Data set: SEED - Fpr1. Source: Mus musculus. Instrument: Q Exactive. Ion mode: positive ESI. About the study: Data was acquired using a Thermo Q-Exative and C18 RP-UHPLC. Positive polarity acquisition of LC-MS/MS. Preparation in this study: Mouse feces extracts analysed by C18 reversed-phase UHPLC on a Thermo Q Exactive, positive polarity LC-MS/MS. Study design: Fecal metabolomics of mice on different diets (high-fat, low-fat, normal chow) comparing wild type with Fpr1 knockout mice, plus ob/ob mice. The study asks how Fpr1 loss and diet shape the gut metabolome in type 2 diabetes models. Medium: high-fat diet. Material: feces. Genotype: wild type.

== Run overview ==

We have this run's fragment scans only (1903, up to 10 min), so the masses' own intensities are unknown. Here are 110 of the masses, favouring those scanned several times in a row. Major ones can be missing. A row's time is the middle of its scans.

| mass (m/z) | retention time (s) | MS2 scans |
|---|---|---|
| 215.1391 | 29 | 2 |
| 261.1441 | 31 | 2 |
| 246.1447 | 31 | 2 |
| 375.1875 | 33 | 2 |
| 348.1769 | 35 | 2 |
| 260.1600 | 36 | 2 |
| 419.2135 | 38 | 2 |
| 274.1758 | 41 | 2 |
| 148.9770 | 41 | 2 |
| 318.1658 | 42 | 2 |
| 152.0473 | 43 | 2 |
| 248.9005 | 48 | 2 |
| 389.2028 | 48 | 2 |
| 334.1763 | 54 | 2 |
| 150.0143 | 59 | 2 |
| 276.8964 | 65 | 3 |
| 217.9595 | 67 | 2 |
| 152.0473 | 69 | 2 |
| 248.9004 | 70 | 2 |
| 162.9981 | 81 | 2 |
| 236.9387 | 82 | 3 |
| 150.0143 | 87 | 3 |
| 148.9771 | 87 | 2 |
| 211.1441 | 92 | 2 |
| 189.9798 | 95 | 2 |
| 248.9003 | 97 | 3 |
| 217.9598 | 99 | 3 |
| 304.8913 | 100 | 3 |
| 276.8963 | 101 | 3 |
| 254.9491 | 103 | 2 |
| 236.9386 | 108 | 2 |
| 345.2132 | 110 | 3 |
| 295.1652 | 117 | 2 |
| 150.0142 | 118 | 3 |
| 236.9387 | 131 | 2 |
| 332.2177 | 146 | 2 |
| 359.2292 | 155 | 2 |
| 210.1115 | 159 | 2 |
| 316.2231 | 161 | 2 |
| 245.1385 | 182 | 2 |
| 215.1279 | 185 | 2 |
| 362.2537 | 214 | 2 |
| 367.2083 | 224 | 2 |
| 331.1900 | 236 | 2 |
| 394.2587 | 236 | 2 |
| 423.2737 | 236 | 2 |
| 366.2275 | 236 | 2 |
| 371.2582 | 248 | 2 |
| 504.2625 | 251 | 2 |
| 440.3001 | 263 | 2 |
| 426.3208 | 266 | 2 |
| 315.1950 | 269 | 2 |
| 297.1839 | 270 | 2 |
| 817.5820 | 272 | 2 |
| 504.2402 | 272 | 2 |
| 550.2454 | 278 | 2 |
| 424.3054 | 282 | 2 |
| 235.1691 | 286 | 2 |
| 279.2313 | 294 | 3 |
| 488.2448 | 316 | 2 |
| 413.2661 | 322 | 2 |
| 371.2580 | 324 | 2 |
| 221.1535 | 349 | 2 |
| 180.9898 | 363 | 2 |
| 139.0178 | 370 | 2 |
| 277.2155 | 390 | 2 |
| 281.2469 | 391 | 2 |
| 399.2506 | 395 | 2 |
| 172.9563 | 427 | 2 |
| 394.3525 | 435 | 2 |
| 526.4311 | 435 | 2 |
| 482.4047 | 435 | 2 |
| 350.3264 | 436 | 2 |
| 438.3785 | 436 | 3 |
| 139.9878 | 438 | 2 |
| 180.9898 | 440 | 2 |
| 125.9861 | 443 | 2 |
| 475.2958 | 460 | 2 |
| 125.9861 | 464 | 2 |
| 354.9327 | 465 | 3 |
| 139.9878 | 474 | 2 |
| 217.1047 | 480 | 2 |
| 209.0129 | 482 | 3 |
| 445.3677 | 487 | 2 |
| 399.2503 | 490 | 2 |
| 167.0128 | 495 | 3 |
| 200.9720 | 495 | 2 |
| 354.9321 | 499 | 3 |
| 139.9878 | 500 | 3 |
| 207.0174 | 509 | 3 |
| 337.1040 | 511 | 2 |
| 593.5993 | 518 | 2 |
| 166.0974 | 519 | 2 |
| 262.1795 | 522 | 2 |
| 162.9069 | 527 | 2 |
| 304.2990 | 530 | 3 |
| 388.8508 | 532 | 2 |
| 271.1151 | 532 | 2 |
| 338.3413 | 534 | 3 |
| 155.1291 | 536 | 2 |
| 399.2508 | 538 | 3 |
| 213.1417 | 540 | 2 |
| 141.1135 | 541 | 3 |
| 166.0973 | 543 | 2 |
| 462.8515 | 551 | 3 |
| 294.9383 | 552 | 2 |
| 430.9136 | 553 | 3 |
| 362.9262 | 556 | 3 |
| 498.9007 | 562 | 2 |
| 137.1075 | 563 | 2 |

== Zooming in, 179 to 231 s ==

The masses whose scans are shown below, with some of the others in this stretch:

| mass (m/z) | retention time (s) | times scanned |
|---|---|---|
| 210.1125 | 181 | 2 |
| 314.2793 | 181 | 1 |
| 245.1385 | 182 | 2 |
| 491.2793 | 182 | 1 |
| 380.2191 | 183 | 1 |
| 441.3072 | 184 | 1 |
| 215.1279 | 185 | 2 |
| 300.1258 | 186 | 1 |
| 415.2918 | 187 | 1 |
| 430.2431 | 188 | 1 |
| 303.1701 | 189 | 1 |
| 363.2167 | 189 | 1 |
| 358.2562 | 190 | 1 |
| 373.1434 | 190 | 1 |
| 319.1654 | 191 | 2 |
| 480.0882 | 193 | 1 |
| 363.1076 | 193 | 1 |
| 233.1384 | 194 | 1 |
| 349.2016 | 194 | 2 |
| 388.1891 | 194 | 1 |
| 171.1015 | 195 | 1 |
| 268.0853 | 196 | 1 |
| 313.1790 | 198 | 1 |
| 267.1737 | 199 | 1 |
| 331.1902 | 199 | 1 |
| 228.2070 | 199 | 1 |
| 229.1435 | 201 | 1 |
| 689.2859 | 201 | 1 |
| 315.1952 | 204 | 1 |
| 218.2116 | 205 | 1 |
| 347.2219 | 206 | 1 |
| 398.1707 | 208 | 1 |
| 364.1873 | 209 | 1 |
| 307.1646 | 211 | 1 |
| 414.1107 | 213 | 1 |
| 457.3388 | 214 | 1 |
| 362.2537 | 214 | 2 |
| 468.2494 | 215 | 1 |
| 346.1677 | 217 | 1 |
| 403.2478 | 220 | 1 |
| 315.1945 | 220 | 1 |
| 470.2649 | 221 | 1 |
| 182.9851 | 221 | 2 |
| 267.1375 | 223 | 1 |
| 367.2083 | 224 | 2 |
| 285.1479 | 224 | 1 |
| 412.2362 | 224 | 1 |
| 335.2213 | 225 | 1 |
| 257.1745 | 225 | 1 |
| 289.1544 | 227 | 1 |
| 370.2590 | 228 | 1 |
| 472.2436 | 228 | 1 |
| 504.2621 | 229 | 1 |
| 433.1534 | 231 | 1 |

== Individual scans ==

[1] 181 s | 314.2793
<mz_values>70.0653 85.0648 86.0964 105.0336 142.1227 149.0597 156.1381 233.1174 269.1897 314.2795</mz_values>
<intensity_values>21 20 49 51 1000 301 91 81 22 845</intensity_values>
C17H36N3O2+ fits the precursor's mass; [M+H]+ of C17H35N3O2. Structure not assigned.
Annotated peaks:
  314.2795: C17H36N3O2+ precursor
  156.1381: C9H18NO+
  149.0597: C9H9O2+
  142.1227: C8H16NO+
  105.0336: C7H5O+
  86.0964: C5H12N+

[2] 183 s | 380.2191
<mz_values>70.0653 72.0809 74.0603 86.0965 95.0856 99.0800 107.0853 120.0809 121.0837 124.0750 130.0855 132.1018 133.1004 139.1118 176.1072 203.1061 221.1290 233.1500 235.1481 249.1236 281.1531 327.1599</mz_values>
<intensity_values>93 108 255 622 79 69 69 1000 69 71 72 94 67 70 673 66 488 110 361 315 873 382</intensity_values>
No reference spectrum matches. Formula: undetermined. Low-mass fragments fit 139.1118 C9H15O+, 132.1018 C6H14NO2+, 120.0809 C8H10N+, 107.0853 C8H11+, 95.0856 C7H11+, 86.0965 C5H12N+, 74.0603 C3H8NO+, 72.0809 C4H10N+, 70.0653 C4H8N+. Often a marker: 120.0809 (phenylalanine immonium), 86.0965 (leucine or isoleucine immonium); isomers are possible.

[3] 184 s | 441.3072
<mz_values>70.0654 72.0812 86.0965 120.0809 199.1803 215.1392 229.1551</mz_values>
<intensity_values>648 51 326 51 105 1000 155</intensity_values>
Likely formula C22H40N4O5 ([M+H]+, ion C22H41N4O5+). Estimated probability 1.00. Likely class: Polypeptides.
Candidates for C22H40N4O5 [M+H]+, with the chance of each:
  CCC(C)C(NC(=O)C(N)CC(C)C)C(=O)N1CCCC1C(=O)NC(C(=O)O)C(C)C (in silico) (0.04)
  CC(C)CC(N)C(=O)NC(CC(C)C)C(=O)N1CCCC1C(=O)NC(C(=O)O)C(C)C (in silico) (0.03)
  CCC(C)C(N)C(=O)NC(C(=O)N1CCCC1C(=O)NC(C(=O)O)C(C)C)C(C)CC (in silico) (0.03)
  not listed (0.90)
Annotated peaks:
  229.1551: C11H21N2O3+
  215.1392: C10H19N2O3+
  199.1803: C11H23N2O+
  120.0809: C8H10N+
  86.0965: C5H12N+
  72.0812: C4H10N+
  70.0654: C4H8N+

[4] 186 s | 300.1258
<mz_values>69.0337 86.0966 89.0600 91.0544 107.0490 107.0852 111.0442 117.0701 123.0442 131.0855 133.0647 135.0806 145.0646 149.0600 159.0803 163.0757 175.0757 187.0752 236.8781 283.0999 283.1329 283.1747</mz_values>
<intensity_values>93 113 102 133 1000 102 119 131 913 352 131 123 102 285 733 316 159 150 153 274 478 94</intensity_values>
Tentative composition C14H22NO4S+. Estimated probability 0.57.
Annotated peaks:
  283.0999: C14H19O4S+
  187.0752: C12H11O2+
  175.0757: C11H11O2+
  163.0757: C10H11O2+
  159.0803: C11H11O+
  149.0600: C9H9O2+
  145.0646: C10H9O+
  135.0806: C9H11O+
  133.0647: C9H9O+
  131.0855: C10H11+
  123.0442: C7H7O2+
  117.0701: C9H9+
  111.0442: C6H7O2+
  107.0852: C8H11+
  107.0490: C7H7O+
  91.0544: C7H7+
  86.0966: C5H12N+
  69.0337: C4H5O+

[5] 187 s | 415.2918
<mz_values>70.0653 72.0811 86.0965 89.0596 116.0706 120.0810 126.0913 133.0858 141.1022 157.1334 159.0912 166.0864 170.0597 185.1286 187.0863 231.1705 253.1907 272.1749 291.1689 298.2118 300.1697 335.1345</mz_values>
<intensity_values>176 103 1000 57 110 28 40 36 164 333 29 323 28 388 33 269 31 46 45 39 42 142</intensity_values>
Likely formula C20H38N4O5 ([M+H]+, ion C20H39N4O5+). Estimated probability 0.95. Likely class: Polypeptides.
Annotated peaks:
  231.1705: C11H23N2O3+
  185.1286: C9H17N2O2+
  166.0864: C9H12NO2+
  157.1334: C8H17N2O+
  141.1022: C7H13N2O+
  126.0913: C7H12NO+
  116.0706: C5H10NO2+
  86.0965: C5H12N+
  72.0811: C4H10N+
  70.0653: C4H8N+

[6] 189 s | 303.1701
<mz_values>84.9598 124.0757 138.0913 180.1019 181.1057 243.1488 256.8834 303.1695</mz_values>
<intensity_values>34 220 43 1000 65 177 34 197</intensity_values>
The ion is C17H23N2O3+. Estimated probability 0.97. Likely class: Tetrapyrroles and derivatives.
Annotated peaks:
  303.1695: C17H23N2O3+ precursor
  243.1488: C15H19N2O+
  180.1019: C10H14NO2+
  138.0913: C8H12NO+
  124.0757: C7H10NO+

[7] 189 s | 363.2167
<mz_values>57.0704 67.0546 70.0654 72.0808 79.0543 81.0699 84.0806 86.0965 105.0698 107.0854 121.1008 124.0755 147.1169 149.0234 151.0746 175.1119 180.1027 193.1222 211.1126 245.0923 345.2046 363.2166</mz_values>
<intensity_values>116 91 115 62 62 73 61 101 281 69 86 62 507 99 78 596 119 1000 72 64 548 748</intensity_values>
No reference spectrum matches. Formula: undetermined. Low-mass fragments fit 147.1169 C11H15+, 124.0755 C7H10NO+, 121.1008 C9H13+, 107.0854 C8H11+, 105.0698 C8H9+, 86.0965 C5H12N+, 84.0806 C5H10N+, 81.0699 C6H9+, 79.0543 C6H7+, 72.0808 C4H10N+, 70.0654 C4H8N+, 67.0546 C5H7+, 57.0704 C4H9+.

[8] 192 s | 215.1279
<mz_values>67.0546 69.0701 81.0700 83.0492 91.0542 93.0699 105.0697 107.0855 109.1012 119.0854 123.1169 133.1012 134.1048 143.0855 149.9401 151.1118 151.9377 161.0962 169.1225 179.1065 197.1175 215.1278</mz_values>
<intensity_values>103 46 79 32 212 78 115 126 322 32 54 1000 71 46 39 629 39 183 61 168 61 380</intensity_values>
Tentative: 2-Undecenedioic acid (C11H18O4, [M+H]+), O=C(O)C=CCCCCCCCC(=O)O, or a close isomer. Class: Fatty Acyls.
Annotated peaks:
  215.1278: C11H19O4+ precursor
  151.1118: C10H15O+
  133.1012: C10H13+
  123.1169: C9H15+
  109.1012: C8H13+
  107.0855: C8H11+
  105.0697: C8H9+
  93.0699: C7H9+
  91.0542: C7H7+
  83.0492: C5H7O+
  81.0700: C6H9+

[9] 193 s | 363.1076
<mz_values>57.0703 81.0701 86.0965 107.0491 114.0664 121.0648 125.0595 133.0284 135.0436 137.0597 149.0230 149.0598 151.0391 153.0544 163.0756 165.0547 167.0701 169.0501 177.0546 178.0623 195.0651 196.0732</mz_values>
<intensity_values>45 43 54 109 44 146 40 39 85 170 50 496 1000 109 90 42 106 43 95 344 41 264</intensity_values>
Likely formula C18H18O8 ([M+H]+, ion C18H19O8+). Estimated probability 0.86.
Candidates for C18H18O8 [M+H]+, with the chance of each:
  COc1cc(C(=O)C(CO)Oc2ccc(C(=O)O)cc2OC)ccc1O (in silico) (0.18)
  not listed (0.82)
Annotated peaks:
  196.0732: C10H12O4+•
  195.0651: C10H11O4+
  178.0623: C10H10O3+•
  177.0546: C10H9O3+
  169.0501: C8H9O4+
  167.0701: C9H11O3+
  165.0547: C9H9O3+
  163.0756: C10H11O2+
  153.0544: C8H9O3+
  151.0391: C8H7O3+
  149.0598: C9H9O2+
  149.0230: C8H5O3+
  137.0597: C8H9O2+
  135.0436: C8H7O2+
  125.0595: C7H9O2+
  121.0648: C8H9O+
  107.0491: C7H7O+
  81.0701: C6H9+
  57.0703: C4H9+

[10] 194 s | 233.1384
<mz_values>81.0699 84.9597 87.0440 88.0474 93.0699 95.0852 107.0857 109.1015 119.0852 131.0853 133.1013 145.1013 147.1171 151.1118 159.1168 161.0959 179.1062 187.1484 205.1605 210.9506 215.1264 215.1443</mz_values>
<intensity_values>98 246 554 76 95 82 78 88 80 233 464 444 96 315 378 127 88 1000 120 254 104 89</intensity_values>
Tentative composition C11H21O5+.

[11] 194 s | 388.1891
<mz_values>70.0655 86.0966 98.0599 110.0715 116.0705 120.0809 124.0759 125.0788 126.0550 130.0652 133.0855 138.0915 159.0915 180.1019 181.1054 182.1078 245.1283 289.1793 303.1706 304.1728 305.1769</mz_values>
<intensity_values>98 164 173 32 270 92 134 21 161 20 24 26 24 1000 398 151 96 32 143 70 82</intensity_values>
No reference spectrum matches. Formula: undetermined. Low-mass fragments fit 126.0550 C6H8NO2+, 124.0759 C7H10NO+, 120.0809 C8H10N+, 116.0705 C5H10NO2+, 98.0599 C5H8NO+, 86.0966 C5H12N+, 70.0655 C4H8N+. Often a marker: 86.0966 (leucine or isoleucine immonium); isomers are possible.

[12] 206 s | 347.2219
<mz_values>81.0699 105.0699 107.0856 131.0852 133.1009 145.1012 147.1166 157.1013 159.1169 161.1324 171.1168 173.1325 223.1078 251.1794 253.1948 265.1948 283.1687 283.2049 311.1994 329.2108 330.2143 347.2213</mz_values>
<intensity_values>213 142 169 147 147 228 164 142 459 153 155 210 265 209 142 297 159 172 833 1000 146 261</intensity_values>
The ion is C21H31O4+. Estimated probability 1.00. Likely class: Steroids and steroid derivatives.
Candidates for C21H30O4 [M+H]+, with the chance of each:
  CC12CCC(O)CC1=CCC1C2CCC2(C)C1CC1OC12C(=O)CO (0.22)
  CC1OC(=O)C23CCC4C(CC=C5CC(O)CCC54C)C2(O)CCC13 (0.06)
  not listed (0.72)
Annotated peaks:
  347.2213: C21H31O4+ precursor
  329.2108: C21H29O3+
  283.2049: C20H27O+
  283.1687: C19H23O2+
  265.1948: C20H25+
  253.1948: C19H25+
  251.1794: C19H23+
  173.1325: C13H17+
  171.1168: C13H15+
  161.1324: C12H17+
  159.1169: C12H15+
  157.1013: C12H13+
  147.1166: C11H15+
  145.1012: C11H13+
  133.1009: C10H13+
  131.0852: C10H11+
  107.0856: C8H11+
  105.0699: C8H9+
  81.0699: C6H9+

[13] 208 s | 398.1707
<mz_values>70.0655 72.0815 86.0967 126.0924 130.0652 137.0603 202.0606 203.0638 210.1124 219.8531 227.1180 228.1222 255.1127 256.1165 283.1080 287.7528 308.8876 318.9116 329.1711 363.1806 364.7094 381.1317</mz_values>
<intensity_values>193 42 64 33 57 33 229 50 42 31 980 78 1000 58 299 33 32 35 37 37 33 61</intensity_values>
Likely formula C21H23N3O5 ([M+H]+, ion C21H24N3O5+). Estimated probability 0.91. Likely class: Carboxylic acids and derivatives.
Annotated peaks:
  283.1080: C16H15N2O3+
  255.1127: C15H15N2O2+
  227.1180: C14H15N2O+
  210.1124: C11H16NO3+
  202.0606: C10H8N3O2+
  130.0652: C9H8N+
  86.0967: C5H12N+
  72.0815: C4H10N+
  70.0655: C4H8N+

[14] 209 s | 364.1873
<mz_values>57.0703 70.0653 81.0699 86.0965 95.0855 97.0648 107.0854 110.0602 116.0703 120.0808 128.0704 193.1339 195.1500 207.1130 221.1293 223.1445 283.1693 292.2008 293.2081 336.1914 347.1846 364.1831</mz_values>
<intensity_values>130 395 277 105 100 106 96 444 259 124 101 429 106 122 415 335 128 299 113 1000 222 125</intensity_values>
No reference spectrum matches. Formula: undetermined. Low-mass fragments fit 128.0704 C6H10NO2+, 120.0808 C8H10N+, 116.0703 C5H10NO2+, 110.0602 C6H8NO+, 107.0854 C8H11+, 97.0648 C6H9O+, 95.0855 C7H11+, 86.0965 C5H12N+, 81.0699 C6H9+, 70.0653 C4H8N+, 57.0703 C4H9+. Often a marker: 70.0653 (proline immonium); isomers are possible.

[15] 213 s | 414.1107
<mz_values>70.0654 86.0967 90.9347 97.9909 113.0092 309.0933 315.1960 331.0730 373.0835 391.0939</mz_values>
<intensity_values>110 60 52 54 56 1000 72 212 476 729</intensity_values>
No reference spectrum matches. Formula: undetermined. Low-mass fragments fit 86.0967 C5H12N+, 70.0654 C4H8N+.

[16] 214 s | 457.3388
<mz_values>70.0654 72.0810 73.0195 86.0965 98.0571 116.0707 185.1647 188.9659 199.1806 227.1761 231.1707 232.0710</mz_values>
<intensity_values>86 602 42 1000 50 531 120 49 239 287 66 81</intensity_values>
The ion is C23H45N4O5+. Estimated probability 0.99.
Annotated peaks:
  231.1707: C11H23N2O3+
  227.1761: C12H23N2O2+
  199.1806: C11H23N2O+
  185.1647: C10H21N2O+
  116.0707: C5H10NO2+
  86.0965: C5H12N+
  72.0810: C4H10N+
  70.0654: C4H8N+

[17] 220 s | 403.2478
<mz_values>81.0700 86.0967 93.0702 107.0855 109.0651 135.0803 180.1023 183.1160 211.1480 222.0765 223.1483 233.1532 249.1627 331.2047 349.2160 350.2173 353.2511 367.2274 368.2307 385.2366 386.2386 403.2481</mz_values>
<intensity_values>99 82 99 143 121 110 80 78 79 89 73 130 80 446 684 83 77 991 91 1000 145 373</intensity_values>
The ion is C24H35O5+. Estimated probability 1.00. Likely class: Steroids and steroid derivatives.
Annotated peaks:
  403.2481: C24H35O5+ precursor
  385.2366: C24H33O4+
  367.2274: C24H31O3+
  349.2160: C24H29O2+
  331.2047: C24H27O+
  233.1532: C15H21O2+
  223.1483: C17H19+
  211.1480: C16H19+
  183.1160: C14H15+
  135.0803: C9H11O+
  109.0651: C7H9O+
  107.0855: C8H11+
  93.0702: C7H9+
  81.0700: C6H9+

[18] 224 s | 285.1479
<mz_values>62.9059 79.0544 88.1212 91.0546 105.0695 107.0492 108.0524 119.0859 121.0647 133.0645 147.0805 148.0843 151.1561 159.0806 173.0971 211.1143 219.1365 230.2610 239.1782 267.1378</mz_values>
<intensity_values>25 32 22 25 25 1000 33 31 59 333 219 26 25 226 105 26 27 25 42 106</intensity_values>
Putatively Enterodiol (C18H22O4, [M+H-H2O]+): OCC(Cc1cccc(O)c1)C(CO)Cc1cccc(O)c1. (Dibenzylbutane lignans).
Annotated peaks:
  267.1378: C18H19O2+
  173.0971: C12H13O+
  159.0806: C11H11O+
  147.0805: C10H11O+
  133.0645: C9H9O+
  121.0647: C8H9O+
  119.0859: C9H11+
  107.0492: C7H7O+ from *Cc1cccc(O)c1
  105.0695: C8H9+
  91.0546: C7H7+ benzyl/tropylium
  79.0544: C6H7+

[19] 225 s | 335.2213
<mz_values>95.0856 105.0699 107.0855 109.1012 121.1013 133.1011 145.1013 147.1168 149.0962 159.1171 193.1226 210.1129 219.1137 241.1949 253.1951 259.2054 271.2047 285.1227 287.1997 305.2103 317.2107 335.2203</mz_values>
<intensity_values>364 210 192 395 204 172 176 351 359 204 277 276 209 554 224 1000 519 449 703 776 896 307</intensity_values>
The ion is C20H31O4+. Estimated probability 1.00.
Annotated peaks:
  335.2203: C20H31O4+ precursor
  317.2107: C20H29O3+
  305.2103: C19H29O3+
  287.1997: C19H27O2+
  271.2047: C19H27O+
  259.2054: C18H27O+
  253.1951: C19H25+
  241.1949: C18H25+
  193.1226: C12H17O2+
  159.1171: C12H15+
  149.0962: C10H13O+
  147.1168: C11H15+
  145.1013: C11H13+
  133.1011: C10H13+
  121.1013: C9H13+
  109.1012: C8H13+
  107.0855: C8H11+
  105.0699: C8H9+
  95.0856: C7H11+

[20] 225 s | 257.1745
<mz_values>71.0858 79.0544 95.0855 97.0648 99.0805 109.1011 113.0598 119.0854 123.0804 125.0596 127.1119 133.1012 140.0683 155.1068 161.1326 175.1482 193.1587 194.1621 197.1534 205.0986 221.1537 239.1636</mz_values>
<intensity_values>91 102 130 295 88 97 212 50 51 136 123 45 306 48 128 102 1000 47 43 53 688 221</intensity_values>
Likely formula C14H24O4 ([M+H]+, ion C14H25O4+). Estimated probability 0.91.
Annotated peaks:
  239.1636: C14H23O3+
  221.1537: C14H21O2+
  197.1534: C12H21O2+
  193.1587: C13H21O+
  175.1482: C13H19+
  161.1326: C12H17+
  155.1068: C9H15O2+
  133.1012: C10H13+
  127.1119: C8H15O+
  125.0596: C7H9O2+
  123.0804: C8H11O+
  119.0854: C9H11+
  113.0598: C6H9O2+
  109.1011: C8H13+
  99.0805: C6H11O+
  97.0648: C6H9O+
  95.0855: C7H11+
  79.0544: C6H7+
  71.0858: C5H11+

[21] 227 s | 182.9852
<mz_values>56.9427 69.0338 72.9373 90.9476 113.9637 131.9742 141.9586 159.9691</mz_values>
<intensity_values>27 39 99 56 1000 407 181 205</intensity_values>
Reads as inorganic or metal-containing ion. Estimated probability 0.80.

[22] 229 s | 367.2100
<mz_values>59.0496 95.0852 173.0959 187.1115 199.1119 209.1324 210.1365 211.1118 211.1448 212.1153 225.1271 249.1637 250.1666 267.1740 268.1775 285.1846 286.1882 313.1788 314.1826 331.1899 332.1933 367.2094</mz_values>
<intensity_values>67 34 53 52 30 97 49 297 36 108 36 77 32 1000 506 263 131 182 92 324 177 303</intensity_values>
Likely formula C20H30O6 ([M+H]+, ion C20H31O6+). This scan alone may not settle the call. Estimated probability 0.72.
Annotated peaks:
  367.2094: C20H31O6+ precursor
  331.1899: C20H27O4+
  313.1788: C20H25O3+
  285.1846: C19H25O2+
  267.1740: C19H23O+
  249.1637: C19H21+
  187.1115: C13H15O+
  173.0959: C12H13O+
  59.0496: C3H7O+

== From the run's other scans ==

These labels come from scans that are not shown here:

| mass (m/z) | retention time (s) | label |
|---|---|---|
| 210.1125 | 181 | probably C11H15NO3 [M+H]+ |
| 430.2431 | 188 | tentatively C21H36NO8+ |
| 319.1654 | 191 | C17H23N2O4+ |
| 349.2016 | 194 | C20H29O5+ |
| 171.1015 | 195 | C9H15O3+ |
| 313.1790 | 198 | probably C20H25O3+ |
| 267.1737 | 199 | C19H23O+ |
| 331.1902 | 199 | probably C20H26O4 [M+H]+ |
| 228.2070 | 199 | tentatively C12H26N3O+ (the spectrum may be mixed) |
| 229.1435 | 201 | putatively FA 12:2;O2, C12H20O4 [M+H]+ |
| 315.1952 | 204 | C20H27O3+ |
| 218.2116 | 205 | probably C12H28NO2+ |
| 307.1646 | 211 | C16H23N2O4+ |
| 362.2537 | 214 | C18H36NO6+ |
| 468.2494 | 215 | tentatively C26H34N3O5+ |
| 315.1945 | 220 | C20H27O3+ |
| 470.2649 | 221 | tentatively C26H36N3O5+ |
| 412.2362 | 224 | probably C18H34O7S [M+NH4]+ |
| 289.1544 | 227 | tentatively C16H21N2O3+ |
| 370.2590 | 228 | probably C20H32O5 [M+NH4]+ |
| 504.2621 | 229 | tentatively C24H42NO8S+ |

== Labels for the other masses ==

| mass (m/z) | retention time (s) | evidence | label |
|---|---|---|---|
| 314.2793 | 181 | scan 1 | probably C17H35N3O2 [M+H]+ |
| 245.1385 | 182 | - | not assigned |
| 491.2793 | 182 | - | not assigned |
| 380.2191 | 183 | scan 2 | not assigned |
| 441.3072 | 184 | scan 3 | probably C22H40N4O5 [M+H]+ |
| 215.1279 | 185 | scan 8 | tentatively 2-Undecenedioic acid or an isomer, C11H18O4 [M+H]+ |
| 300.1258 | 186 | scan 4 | tentatively C14H22NO4S+ |
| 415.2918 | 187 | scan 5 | probably C20H38N4O5 [M+H]+ |
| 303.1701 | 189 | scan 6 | C17H23N2O3+ |
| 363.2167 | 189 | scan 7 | not assigned |
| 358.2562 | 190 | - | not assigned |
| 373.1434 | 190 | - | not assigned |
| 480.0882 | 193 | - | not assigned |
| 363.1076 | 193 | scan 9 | probably C18H18O8 [M+H]+ |
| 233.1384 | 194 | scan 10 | tentatively C11H21O5+ |
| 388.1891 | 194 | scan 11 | not assigned |
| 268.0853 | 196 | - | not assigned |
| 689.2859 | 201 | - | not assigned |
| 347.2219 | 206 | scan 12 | C21H31O4+ |
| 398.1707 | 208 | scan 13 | probably C21H23N3O5 [M+H]+ |
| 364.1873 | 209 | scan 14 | not assigned |
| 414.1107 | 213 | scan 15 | not assigned |
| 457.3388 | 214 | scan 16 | C23H45N4O5+ |
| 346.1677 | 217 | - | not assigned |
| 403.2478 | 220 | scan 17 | C24H35O5+ |
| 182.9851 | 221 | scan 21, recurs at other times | probably an inorganic or metal-containing ion (perhaps background, or a peak's tail) |
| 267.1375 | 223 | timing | probably [M+H-2H2O]+ of the molecule that gives 285.1479 (putatively Enterodiol) |
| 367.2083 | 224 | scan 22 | probably C20H30O6 [M+H]+ |
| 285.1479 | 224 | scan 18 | putatively Enterodiol, C18H22O4 [M+H-H2O]+ |
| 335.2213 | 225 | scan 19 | C20H31O4+ |
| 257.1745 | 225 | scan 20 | probably C14H24O4 [M+H]+ |
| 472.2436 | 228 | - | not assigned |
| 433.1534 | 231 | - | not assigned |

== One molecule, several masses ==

- At 224 s, 2 masses probably come from one molecule, putatively Enterodiol (C18H22O4): 285.1479 [M+H-H2O]+ and 267.1375 [M+H-2H2O]+.